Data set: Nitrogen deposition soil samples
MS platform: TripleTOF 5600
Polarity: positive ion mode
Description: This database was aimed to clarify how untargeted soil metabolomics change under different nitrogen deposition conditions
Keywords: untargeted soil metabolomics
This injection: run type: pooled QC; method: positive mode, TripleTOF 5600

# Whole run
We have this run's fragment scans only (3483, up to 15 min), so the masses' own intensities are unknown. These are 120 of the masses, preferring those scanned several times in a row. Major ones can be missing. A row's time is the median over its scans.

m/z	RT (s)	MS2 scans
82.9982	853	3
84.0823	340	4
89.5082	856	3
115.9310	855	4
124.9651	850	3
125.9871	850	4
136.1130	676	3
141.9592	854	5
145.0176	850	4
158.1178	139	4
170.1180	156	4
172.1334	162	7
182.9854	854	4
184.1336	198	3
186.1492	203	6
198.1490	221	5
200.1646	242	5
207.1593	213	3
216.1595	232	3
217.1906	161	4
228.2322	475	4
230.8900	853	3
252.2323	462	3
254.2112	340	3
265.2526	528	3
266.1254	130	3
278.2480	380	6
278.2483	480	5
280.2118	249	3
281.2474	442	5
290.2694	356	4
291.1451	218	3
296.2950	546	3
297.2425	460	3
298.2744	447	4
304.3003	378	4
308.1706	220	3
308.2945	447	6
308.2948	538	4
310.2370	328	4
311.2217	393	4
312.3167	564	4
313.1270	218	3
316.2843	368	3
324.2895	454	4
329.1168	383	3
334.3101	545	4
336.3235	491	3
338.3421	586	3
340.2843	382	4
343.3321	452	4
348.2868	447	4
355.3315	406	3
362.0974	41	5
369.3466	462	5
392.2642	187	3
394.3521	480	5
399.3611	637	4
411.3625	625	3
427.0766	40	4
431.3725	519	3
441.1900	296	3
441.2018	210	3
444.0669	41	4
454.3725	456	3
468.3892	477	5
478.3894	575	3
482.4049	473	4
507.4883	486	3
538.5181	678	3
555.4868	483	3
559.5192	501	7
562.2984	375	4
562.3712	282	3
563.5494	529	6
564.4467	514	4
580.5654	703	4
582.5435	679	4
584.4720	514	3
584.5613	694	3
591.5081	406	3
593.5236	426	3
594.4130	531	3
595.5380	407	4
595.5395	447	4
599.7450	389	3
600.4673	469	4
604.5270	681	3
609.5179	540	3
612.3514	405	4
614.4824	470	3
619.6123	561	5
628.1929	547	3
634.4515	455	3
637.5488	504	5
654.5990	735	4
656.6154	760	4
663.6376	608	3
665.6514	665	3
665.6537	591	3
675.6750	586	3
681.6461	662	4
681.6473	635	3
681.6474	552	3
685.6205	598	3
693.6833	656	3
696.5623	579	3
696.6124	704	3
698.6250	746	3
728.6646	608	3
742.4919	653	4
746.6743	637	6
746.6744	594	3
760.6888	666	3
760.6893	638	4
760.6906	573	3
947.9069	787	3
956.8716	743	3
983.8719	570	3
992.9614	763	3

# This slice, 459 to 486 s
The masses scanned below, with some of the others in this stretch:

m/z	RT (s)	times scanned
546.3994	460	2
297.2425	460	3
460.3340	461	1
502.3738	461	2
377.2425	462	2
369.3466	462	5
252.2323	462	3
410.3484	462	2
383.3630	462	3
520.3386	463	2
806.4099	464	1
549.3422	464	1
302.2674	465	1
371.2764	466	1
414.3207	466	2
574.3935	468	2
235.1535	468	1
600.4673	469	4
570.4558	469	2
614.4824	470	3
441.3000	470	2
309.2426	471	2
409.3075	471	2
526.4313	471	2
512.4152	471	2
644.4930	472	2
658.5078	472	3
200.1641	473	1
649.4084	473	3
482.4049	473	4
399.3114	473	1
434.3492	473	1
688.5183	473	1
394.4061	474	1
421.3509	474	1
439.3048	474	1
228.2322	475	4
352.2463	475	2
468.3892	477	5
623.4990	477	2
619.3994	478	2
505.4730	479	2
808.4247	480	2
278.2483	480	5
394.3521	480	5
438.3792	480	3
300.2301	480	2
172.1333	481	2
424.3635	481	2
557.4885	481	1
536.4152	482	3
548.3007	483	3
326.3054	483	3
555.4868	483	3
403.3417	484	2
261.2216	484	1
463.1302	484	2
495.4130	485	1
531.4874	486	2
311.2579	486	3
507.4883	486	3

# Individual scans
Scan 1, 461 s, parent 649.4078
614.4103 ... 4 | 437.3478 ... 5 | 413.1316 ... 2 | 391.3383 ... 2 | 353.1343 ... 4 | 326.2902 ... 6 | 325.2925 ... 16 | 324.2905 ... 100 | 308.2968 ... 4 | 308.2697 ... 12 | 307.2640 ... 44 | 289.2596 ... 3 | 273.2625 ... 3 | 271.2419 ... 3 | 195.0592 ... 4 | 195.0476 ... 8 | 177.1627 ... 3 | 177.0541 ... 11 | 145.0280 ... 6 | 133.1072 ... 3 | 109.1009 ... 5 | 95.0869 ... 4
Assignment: Tentative composition C40H57O7+. This scan alone may not settle the call. Some main peaks are unassigned, so the spectrum may be mixed.

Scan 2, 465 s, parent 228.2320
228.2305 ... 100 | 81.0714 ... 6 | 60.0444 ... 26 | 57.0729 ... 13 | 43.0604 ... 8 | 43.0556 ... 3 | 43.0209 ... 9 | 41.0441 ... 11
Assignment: Likely formula C14H29NO ([M+H]+, ion C14H30NO+).

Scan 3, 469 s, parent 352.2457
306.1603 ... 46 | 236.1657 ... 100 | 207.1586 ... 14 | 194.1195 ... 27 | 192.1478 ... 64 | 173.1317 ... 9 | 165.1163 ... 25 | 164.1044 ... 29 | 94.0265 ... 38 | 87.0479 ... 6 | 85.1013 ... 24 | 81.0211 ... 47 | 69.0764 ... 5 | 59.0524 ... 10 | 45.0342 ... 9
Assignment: Likely formula C18H35NO4 ([M+Na]+, ion C18H35NNaO4+). This scan alone may not settle the call.
Candidates for C18H35NO4 [M+Na]+, with the chance of each: 14% CCCCCCCCC1OOC(CCCCCCCC(N)=O)O1 (in silico); 86% not listed
Assigned peaks: 45.0342: C2H5O+; 85.1013: C6H13+; 94.0265: C3H5NNaO+; 164.1044: C8H15NNaO+ (loss of C10H20O3); 207.1586: C10H23O4+ (loss of C8H12NNa)

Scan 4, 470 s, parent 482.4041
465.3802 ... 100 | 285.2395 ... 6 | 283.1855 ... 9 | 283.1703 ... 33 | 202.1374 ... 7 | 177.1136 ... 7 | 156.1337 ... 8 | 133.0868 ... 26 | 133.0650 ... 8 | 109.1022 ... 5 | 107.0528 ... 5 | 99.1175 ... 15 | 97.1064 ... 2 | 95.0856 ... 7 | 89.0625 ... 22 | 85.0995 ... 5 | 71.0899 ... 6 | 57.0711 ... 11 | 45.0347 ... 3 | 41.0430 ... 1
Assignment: Losses from the precursor: NH3 to 465.3802. Fragments with one fitting formula: 109.1022 C8H13+, 99.1175 C7H15+, 57.0711 C4H9+.

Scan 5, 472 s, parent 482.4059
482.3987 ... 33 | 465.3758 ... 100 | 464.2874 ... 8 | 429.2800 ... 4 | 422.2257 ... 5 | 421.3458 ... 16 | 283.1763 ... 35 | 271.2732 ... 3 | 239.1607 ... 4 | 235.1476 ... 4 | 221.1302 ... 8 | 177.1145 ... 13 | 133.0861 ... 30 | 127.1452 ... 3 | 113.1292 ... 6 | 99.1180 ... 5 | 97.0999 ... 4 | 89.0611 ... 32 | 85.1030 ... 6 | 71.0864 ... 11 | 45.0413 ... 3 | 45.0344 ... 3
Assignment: Likely formula C25H52O7 ([M+NH4]+, ion C25H56NO7+). Class: Organooxygen compounds.
Candidates for C25H52O7 [M+NH4]+, with the chance of each: 33% CCCCCCCCCCCCCOCCOCCOCCOCCOCCOCCO; 15% CC(C)CCCCCCCCCCOCCOCCOCCOCCOCCOCCO; 52% not listed
Assigned peaks: 71.0864: C5H11+; 85.1030: C6H13+; 97.0999: C7H13+; 99.1180: C7H15+; 283.1763: C12H27O7+ (loss of C13H29N); 465.3758: C25H53O7+ (loss of NH3)

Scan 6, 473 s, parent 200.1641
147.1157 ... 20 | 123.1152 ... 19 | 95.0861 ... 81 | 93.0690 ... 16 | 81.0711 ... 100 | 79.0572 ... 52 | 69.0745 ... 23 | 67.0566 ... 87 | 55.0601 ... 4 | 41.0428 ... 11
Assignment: The ion is C11H22NO2+. This scan alone may not settle the call.
Assigned peaks: 81.0711: C6H9+ (loss of C5H13NO2); 93.0690: C7H9+; 95.0861: C7H11+ (loss of C4H11NO2); 147.1157: C11H15+ (loss of 2 H2O + NH3)

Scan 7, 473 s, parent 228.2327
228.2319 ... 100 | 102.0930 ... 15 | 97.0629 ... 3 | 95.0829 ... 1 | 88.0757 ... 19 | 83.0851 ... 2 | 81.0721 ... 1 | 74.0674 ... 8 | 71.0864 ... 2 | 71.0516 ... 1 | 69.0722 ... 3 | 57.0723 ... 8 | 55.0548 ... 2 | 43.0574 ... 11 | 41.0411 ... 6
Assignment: Likely Tetradecanamide, CCCCCCCCCCCCCC(N)=O or a close isomer (C14H29NO, [M+H]+). Class: Fatty Acyls. This scan alone may not settle the call.
Assigned peaks: 55.0548: C4H7+ (loss of C10H23NO); 71.0864: C5H11+ (loss of C9H19NO); 83.0851: C6H11+ (loss of C8H19NO); 88.0757: C4H10NO+ (loss of C10H20); 102.0930: C5H12NO+ (loss of C9H18); 228.2319: precursor

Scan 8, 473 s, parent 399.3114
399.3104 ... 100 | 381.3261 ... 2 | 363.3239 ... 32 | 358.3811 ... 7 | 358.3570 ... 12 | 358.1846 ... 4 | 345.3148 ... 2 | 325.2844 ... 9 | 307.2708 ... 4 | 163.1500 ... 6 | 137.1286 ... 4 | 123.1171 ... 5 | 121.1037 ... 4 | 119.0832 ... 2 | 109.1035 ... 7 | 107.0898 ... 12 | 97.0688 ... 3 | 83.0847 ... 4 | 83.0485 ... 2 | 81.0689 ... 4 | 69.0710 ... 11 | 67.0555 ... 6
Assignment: Tentative composition C21H44NaO5+. Another ion of the same compound would help confirm this.

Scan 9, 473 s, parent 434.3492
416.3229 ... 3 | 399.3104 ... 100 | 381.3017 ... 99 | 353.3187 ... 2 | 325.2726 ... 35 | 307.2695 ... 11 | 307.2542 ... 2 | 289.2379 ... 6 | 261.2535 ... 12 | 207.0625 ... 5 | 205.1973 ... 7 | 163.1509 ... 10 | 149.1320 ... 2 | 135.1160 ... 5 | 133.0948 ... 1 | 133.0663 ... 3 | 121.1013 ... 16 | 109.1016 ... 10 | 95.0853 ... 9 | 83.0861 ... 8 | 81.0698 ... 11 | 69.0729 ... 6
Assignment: Probably MG 20:1;O2, C23H44O6, as [M+NH4]+.
Assigned peaks: 81.0698: C6H9+; 83.0861: C6H11+; 95.0853: C7H11+; 109.1016: C8H13+; 121.1013: C9H13+; 135.1160: C10H15+; 205.1973: C15H25+; 289.2379: C16H33O4+ (loss of C7H15NO2); 325.2726: C20H37O3+; 381.3017: C23H41O4+ (loss of 2 H2O + NH3); 399.3104: C23H43O5+ (loss of H2O + NH3)

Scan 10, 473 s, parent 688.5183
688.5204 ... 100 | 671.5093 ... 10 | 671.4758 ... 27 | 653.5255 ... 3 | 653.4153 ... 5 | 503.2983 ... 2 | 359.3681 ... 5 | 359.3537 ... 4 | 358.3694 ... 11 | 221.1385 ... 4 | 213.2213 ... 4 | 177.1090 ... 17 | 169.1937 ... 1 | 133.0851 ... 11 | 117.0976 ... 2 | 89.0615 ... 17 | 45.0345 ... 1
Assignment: Tentative composition C34H74NO12+. This scan alone may not settle the call.

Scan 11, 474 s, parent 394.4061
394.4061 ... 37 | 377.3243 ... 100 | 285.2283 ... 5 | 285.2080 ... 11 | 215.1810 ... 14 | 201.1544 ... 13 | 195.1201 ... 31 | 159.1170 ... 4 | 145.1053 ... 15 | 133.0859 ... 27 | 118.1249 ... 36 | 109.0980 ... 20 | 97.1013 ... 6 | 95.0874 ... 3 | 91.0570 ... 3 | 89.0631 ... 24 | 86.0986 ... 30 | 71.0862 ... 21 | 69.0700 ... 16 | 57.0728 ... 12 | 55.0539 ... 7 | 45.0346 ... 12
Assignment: Tentative composition C26H52NO+. This scan alone may not settle the call. Some main peaks are unassigned, so the spectrum may be mixed.

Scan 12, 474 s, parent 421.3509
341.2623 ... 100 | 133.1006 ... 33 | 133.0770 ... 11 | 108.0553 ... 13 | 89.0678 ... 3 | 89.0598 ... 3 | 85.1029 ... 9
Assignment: The ion is C23H49O6+. This scan alone may not settle the call.

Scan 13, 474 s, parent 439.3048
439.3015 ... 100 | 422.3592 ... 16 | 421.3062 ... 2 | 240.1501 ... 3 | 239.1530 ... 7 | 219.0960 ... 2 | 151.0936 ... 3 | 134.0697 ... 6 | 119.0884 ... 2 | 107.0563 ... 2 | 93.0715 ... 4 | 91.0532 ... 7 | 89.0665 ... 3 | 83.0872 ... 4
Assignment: Elutes with scan 9, and together they fit one molecule, C23H44O6, as [M+NH4]+ there and [M+Na]+ here. The ion is then C23H44NaO6+.

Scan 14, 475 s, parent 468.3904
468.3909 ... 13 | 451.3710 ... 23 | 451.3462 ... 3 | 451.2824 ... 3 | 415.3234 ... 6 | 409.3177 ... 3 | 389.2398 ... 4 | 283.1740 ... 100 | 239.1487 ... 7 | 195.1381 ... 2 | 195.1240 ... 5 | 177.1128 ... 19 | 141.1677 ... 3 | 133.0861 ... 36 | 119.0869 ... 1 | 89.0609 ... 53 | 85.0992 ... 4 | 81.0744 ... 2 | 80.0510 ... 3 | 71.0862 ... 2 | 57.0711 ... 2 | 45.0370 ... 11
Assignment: Likely formula C24H50O7 ([M+NH4]+, ion C24H54NO7+). Class: Organooxygen compounds.
Candidates for C24H50O7 [M+NH4]+, with the chance of each: 14% Hexaethylene glycol monododecyl ether, CCCCCCCCCCCCOCCOCCOCCOCCOCCOCCO; 10% CCCCCCCCCCC(C)OCCOCCOCCOCCOCCOCCO (in silico); 5% CC(C)CC(C)CC(CC(C)C)OCCOCCOCCOCCOCCOCCO; 71% not listed
Assigned peaks: 195.1240: C8H19O5+; 239.1487: C10H23O6+; 283.1740: C12H27O7+ (loss of C12H27N); 468.3909: precursor

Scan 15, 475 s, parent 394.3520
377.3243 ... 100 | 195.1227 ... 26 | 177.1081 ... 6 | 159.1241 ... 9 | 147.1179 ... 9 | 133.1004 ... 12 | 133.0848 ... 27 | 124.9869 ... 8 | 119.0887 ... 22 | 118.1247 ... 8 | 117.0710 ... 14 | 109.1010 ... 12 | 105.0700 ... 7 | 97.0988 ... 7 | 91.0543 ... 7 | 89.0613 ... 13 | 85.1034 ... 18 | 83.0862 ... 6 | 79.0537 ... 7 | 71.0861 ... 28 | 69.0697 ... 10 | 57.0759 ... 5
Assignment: Likely formula C21H44O5 ([M+NH4]+, ion C21H48NO5+). Class: Organooxygen compounds. This scan alone may not settle the call.
Candidates for C21H44O5 [M+NH4]+, with the chance of each: 23% 2-[2-[2-(2-tridecoxyethoxy)ethoxy]ethoxy]ethanol, CCCCCCCCCCCCCOCCOCCOCCOCCO; 3% 2-[2-[2-[2-(11-methyldodecoxy)ethoxy]ethoxy]ethoxy]ethanol, CC(C)CCCCCCCCCCOCCOCCOCCOCCO; 74% not listed
Assigned peaks: 69.0697: C5H9+; 71.0861: C5H11+; 79.0537: C6H7+; 83.0862: C6H11+; 91.0543: C7H7+; 105.0700: C8H9+; 109.1010: C8H13+; 117.0710: C9H9+; 133.1004: C10H13+; 147.1179: C11H15+; 195.1227: C8H19O5+ (loss of C13H29N); 377.3243: C21H45O5+ (loss of NH3)

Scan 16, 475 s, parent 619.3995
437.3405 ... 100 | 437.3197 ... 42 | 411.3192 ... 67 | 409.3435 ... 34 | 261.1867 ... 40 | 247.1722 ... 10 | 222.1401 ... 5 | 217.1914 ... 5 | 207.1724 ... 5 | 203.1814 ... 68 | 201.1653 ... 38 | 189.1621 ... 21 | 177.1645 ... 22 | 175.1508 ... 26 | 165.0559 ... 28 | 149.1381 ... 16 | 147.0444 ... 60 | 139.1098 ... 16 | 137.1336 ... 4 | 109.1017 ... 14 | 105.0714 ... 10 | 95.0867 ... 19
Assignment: Tentatively 3-O-cis-Coumaroylmaslinic acid, CC1(C)CCC2(C(=O)O)CCC3(C)C(=CCC4C5(C)CC(O)C(OC(=O)C=Cc6ccc(O)cc6)C(C)(C)C5CCC43C)C2C1 or a related isomer (C39H54O6, [M+H]+).
Candidates for C39H54O6 [M+H]+, with the chance of each: 16% 3-O-cis-Coumaroylmaslinic acid, CC1(C)CCC2(C(=O)O)CCC3(C)C(=CCC4C5(C)CC(O)C(OC(=O)C=Cc6ccc(O)cc6)C(C)(C)C5CCC43C)C2C1; 9% CC1CCC2(C(=O)O)CCC3(C)C(=CCC4C5(C)CC(O)C(OC(=O)C=Cc6ccc(O)cc6)C(C)(C)C5CCC43C)C2C1C; 75% not listed
Assigned peaks: 95.0867: C7H11+; 105.0714: C8H9+; 109.1017: C8H13+; 147.0444: C9H7O2+; 165.0559: C9H9O3+; 177.1645: C13H21+; 189.1621: C14H21+; 201.1653: C15H21+; 203.1814: C15H23+; 247.1722: C16H23O2+; 261.1867: C17H25O2+; 409.3435: C29H45O+; 437.3197: C33H41+ (loss of C6H14O6); 437.3405: C30H45O2+ (loss of C9H10O4)

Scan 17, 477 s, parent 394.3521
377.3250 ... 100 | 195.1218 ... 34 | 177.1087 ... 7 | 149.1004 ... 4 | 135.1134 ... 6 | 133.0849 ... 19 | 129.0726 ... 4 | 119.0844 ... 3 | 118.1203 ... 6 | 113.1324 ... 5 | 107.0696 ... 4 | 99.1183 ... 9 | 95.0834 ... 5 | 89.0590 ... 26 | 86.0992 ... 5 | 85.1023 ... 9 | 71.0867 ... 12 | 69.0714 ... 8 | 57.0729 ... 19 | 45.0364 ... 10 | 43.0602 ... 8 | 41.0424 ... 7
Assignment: Likely formula C21H44O5 ([M+NH4]+, ion C21H48NO5+). Class: Organooxygen compounds.
Candidates for C21H44O5 [M+NH4]+, with the chance of each: 25% 2-[2-[2-(2-tridecoxyethoxy)ethoxy]ethoxy]ethanol, CCCCCCCCCCCCCOCCOCCOCCOCCO; 3% 2-[2-[2-[2-(11-methyldodecoxy)ethoxy]ethoxy]ethoxy]ethanol, CC(C)CCCCCCCCCCOCCOCCOCCOCCO; 72% not listed
Assigned peaks: 69.0714: C5H9+; 71.0867: C5H11+; 85.1023: C6H13+; 99.1183: C7H15+; 113.1324: C8H17+; 195.1218: C8H19O5+ (loss of C13H29N); 377.3250: C21H45O5+ (loss of NH3)

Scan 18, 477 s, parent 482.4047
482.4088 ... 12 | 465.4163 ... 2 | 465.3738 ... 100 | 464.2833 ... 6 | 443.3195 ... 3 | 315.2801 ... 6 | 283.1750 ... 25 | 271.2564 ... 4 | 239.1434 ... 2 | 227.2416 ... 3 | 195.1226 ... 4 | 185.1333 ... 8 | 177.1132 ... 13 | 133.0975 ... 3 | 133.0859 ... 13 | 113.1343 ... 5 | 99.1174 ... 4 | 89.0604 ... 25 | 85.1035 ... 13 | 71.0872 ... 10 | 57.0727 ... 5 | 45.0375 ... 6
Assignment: Likely formula C25H52O7 ([M+NH4]+, ion C25H56NO7+).

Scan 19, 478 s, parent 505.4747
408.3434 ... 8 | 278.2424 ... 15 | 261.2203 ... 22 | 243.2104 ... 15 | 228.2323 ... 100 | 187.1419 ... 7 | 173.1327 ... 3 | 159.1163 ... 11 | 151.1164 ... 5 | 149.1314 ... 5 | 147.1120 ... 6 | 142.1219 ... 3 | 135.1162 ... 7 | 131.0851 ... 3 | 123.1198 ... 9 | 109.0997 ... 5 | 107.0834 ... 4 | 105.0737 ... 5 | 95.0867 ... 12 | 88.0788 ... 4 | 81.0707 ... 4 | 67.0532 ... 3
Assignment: Tentative composition C32H61N2O2+.
Candidates for C32H57NO2 [M+NH4]+, with the chance of each: 20% CCC=CCC=CCC=CCCCCCCCC(=O)NC(=O)CCCCCCCCCCCCC (in silico); 80% not listed
Assigned peaks: 81.0707: C6H9+; 95.0867: C7H11+; 109.0997: C8H13+; 135.1162: C10H15+; 147.1120: C6H15N2O2+; 149.1314: C11H17+; 159.1163: C12H15+; 228.2323: C14H30NO+; 243.2104: C18H27+; 261.2203: C18H29O+

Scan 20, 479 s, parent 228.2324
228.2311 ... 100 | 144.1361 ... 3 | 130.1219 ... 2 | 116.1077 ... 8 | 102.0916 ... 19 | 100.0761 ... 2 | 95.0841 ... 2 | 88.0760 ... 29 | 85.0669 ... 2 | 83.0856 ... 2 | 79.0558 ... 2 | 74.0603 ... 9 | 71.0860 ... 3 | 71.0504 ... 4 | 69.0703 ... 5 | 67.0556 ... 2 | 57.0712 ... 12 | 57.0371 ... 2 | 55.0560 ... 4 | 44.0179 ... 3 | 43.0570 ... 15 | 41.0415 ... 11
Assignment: Likely Tetradecanamide, CCCCCCCCCCCCCC(N)=O or a close isomer (C14H29NO, [M+H]+). Class: Fatty Acyls.
Assigned peaks: 55.0560: C4H7+ (loss of C10H23NO); 57.0712: C4H9+ (loss of C10H21NO); 67.0556: C5H7+; 69.0703: C5H9+ (loss of C9H21NO); 71.0504: C4H7O+ (loss of C10H23N); 71.0860: C5H11+ (loss of C9H19NO); 74.0603: C3H8NO+ (loss of C11H22); 79.0558: C6H7+; 83.0856: C6H11+ (loss of C8H19NO); 85.0669: C5H9O+ (loss of C9H21N); 88.0760: C4H10NO+ (loss of C10H20); 95.0841: C7H11+; 100.0761: C5H10NO+ (loss of C9H20); 102.0916: C5H12NO+ (loss of C9H18); 116.1077: C6H14NO+ (loss of C8H16); 130.1219: C7H16NO+ (loss of C7H14); 228.2311: precursor

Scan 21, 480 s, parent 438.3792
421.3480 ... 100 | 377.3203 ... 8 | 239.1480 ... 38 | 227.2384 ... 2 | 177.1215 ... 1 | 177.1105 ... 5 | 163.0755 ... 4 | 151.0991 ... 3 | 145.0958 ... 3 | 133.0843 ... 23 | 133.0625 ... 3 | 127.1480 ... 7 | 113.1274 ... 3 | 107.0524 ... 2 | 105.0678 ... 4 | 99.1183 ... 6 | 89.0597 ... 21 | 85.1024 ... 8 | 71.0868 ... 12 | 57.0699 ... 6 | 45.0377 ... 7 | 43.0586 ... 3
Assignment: Tentative composition C23H52NO6+. Another ion of the same compound would help confirm this.

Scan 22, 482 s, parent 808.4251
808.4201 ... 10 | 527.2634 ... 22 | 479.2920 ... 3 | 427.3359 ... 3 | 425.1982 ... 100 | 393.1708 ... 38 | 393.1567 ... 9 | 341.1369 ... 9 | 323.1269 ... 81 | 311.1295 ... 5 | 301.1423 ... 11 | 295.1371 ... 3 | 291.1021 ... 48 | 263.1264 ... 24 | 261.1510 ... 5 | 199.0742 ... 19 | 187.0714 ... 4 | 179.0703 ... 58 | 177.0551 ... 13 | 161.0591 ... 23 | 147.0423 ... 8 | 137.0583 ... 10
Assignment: Likely formula C45H58O12 ([M+NH4]+, ion C45H62NO12+).
Candidates for C45H58O12 [M+NH4]+, with the chance of each: 19% COc1cc(C(Oc2ccc(C=CCOC(=O)CC(C)C)cc2OC)C(COC(=O)CC(C)C)Oc2ccc(C=CCOC(=O)CC(C)C)cc2OC)ccc1O (in silico); 81% not listed
Assigned peaks: 137.0583: C8H9O2+; 161.0591: C10H9O2+; 177.0551: C10H9O3+; 179.0703: C10H11O3+; 199.0742: C13H11O2+; 261.1510: C16H21O3+; 263.1264: C15H19O4+; 291.1021: C19H15O3+; 301.1423: C18H21O4+; 311.1295: C19H19O4+; 323.1269: C20H19O4+; 393.1567: C20H25O8+; 393.1708: C24H25O5+; 527.2634: C30H39O8+; 808.4201: precursor

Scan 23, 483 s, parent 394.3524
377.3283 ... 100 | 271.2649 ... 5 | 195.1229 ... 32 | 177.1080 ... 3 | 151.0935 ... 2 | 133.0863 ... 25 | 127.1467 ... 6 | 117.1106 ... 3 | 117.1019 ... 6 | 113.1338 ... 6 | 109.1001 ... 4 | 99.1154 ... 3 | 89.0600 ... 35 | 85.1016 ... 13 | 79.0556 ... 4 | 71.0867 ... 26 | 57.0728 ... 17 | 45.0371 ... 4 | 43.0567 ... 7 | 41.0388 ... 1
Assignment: Likely formula C21H44O5 ([M+NH4]+, ion C21H48NO5+). Class: Organooxygen compounds.
Candidates for C21H44O5 [M+NH4]+, with the chance of each: 25% 2-[2-[2-(2-tridecoxyethoxy)ethoxy]ethoxy]ethanol, CCCCCCCCCCCCCOCCOCCOCCOCCO; 3% 2-[2-[2-[2-(11-methyldodecoxy)ethoxy]ethoxy]ethoxy]ethanol, CC(C)CCCCCCCCCCOCCOCCOCCOCCO; 72% not listed
Assigned peaks: 71.0867: C5H11+; 85.1016: C6H13+; 109.1001: C8H13+; 113.1338: C8H17+; 127.1467: C9H19+; 195.1229: C8H19O5+ (loss of C13H29N); 377.3283: C21H45O5+ (loss of NH3)

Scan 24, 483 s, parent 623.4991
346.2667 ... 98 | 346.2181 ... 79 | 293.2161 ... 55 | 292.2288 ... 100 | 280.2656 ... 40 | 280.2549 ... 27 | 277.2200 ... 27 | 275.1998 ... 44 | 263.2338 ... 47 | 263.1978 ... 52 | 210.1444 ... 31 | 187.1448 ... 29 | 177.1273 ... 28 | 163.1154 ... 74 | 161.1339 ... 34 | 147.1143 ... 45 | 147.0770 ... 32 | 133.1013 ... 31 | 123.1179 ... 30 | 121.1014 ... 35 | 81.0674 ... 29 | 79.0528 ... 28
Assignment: Fragments with one fitting formula: 123.1179 C9H15+.

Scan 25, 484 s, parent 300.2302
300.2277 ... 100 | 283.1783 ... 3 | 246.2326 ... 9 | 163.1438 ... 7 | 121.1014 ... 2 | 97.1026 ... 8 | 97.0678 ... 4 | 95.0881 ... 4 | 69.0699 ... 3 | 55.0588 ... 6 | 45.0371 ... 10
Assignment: The ion is C18H31NNaO+. Another ion of the same compound would help confirm this.

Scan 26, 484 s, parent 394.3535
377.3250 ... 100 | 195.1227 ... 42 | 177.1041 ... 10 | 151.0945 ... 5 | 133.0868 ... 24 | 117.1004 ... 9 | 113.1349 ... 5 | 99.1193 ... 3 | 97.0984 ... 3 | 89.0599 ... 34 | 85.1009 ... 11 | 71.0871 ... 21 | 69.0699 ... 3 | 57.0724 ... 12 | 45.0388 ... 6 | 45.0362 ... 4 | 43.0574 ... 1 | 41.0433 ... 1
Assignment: Likely formula C21H44O5 ([M+NH4]+, ion C21H48NO5+). Class: Organooxygen compounds.
Candidates for C21H44O5 [M+NH4]+, with the chance of each: 25% 2-[2-[2-(2-tridecoxyethoxy)ethoxy]ethoxy]ethanol, CCCCCCCCCCCCCOCCOCCOCCOCCO; 3% 2-[2-[2-[2-(11-methyldodecoxy)ethoxy]ethoxy]ethoxy]ethanol, CC(C)CCCCCCCCCCOCCOCCOCCOCCO; 72% not listed
Assigned peaks: 71.0871: C5H11+; 85.1009: C6H13+; 195.1227: C8H19O5+ (loss of C13H29N); 377.3250: C21H45O5+ (loss of NH3)

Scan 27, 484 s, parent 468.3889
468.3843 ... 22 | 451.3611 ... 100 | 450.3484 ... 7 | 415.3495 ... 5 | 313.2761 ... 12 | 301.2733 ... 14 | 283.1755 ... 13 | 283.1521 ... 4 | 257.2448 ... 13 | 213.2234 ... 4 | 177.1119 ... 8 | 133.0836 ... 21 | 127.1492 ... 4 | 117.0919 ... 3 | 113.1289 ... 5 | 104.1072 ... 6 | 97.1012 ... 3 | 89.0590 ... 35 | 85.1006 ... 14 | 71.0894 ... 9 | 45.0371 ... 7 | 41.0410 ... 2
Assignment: Tentatively Hexaethylene glycol monododecyl ether, CCCCCCCCCCCCOCCOCCOCCOCCOCCOCCO or a related isomer (C24H50O7, [M+NH4]+). Class: Organooxygen compounds.
Assigned peaks: 85.1006: C6H13+; 283.1755: C12H27O7+ (loss of C12H27N); 451.3611: C24H51O7+ (loss of NH3)

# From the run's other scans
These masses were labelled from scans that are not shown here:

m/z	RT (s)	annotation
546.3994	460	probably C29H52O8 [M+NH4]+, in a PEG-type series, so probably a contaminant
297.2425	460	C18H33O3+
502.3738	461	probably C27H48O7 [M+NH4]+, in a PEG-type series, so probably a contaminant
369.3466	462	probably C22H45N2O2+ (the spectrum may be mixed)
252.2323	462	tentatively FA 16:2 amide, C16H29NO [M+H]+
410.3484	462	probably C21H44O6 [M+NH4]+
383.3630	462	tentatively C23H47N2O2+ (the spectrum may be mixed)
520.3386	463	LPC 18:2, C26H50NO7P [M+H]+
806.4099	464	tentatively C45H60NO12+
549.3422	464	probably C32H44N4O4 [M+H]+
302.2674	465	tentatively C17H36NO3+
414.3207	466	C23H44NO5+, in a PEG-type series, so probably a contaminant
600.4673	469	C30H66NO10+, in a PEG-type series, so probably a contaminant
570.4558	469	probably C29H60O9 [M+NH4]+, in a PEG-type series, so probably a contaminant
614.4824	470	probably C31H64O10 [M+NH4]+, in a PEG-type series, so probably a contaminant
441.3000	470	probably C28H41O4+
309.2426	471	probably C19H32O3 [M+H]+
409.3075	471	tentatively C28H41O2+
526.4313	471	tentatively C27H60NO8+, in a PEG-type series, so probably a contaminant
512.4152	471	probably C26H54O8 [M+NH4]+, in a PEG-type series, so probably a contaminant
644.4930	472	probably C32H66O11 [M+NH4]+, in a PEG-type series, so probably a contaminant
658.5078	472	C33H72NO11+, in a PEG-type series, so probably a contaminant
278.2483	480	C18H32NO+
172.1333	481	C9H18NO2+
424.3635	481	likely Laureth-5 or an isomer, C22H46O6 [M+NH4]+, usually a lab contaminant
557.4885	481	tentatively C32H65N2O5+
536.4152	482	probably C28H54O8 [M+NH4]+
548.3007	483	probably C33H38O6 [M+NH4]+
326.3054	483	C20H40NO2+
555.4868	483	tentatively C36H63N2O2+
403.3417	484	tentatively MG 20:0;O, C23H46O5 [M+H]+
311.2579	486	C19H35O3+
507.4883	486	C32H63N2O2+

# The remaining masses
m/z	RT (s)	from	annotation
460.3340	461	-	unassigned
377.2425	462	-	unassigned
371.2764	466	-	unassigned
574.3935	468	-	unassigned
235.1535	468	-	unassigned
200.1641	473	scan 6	probably C11H22NO2+
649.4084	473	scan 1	tentatively C40H57O7+ (the spectrum may be mixed)
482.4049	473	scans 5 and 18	probably C25H52O7 [M+NH4]+, in a PEG-type series, so probably a contaminant
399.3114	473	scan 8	tentatively C21H44NaO5+
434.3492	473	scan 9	likely MG 20:1;O2, C23H44O6 [M+NH4]+
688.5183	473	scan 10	tentatively C34H74NO12+, in a PEG-type series, so probably a contaminant
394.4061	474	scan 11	tentatively C26H52NO+ (the spectrum may be mixed)
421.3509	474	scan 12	probably C23H49O6+
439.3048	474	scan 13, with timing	probably [M+Na]+ of the molecule that gives 434.3492 (likely MG 20:1;O2)
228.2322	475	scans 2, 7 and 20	likely Tetradecanamide or an isomer, C14H29NO [M+H]+, usually a lab contaminant
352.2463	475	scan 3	probably C18H35NO4 [M+Na]+
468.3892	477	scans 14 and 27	tentatively Hexaethylene glycol monododecyl ether or an isomer, C24H50O7 [M+NH4]+, usually a lab contaminant
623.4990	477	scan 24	unassigned
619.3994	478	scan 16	tentatively 3-O-cis-Coumaroylmaslinic acid or an isomer, C39H54O6 [M+H]+
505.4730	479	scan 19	tentatively C32H61N2O2+
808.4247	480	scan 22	probably C45H58O12 [M+NH4]+
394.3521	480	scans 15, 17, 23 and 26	probably C21H44O5 [M+NH4]+, in a PEG-type series, so probably a contaminant
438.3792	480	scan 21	tentatively C23H52NO6+, in a PEG-type series, so probably a contaminant
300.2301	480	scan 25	probably C18H31NNaO+
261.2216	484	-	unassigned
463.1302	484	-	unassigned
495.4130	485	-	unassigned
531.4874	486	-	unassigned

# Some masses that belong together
- At 473 s, 2 masses probably come from one molecule, likely MG 20:1;O2 (C23H44O6): 434.3492 [M+NH4]+ and 439.3048 [M+Na]+.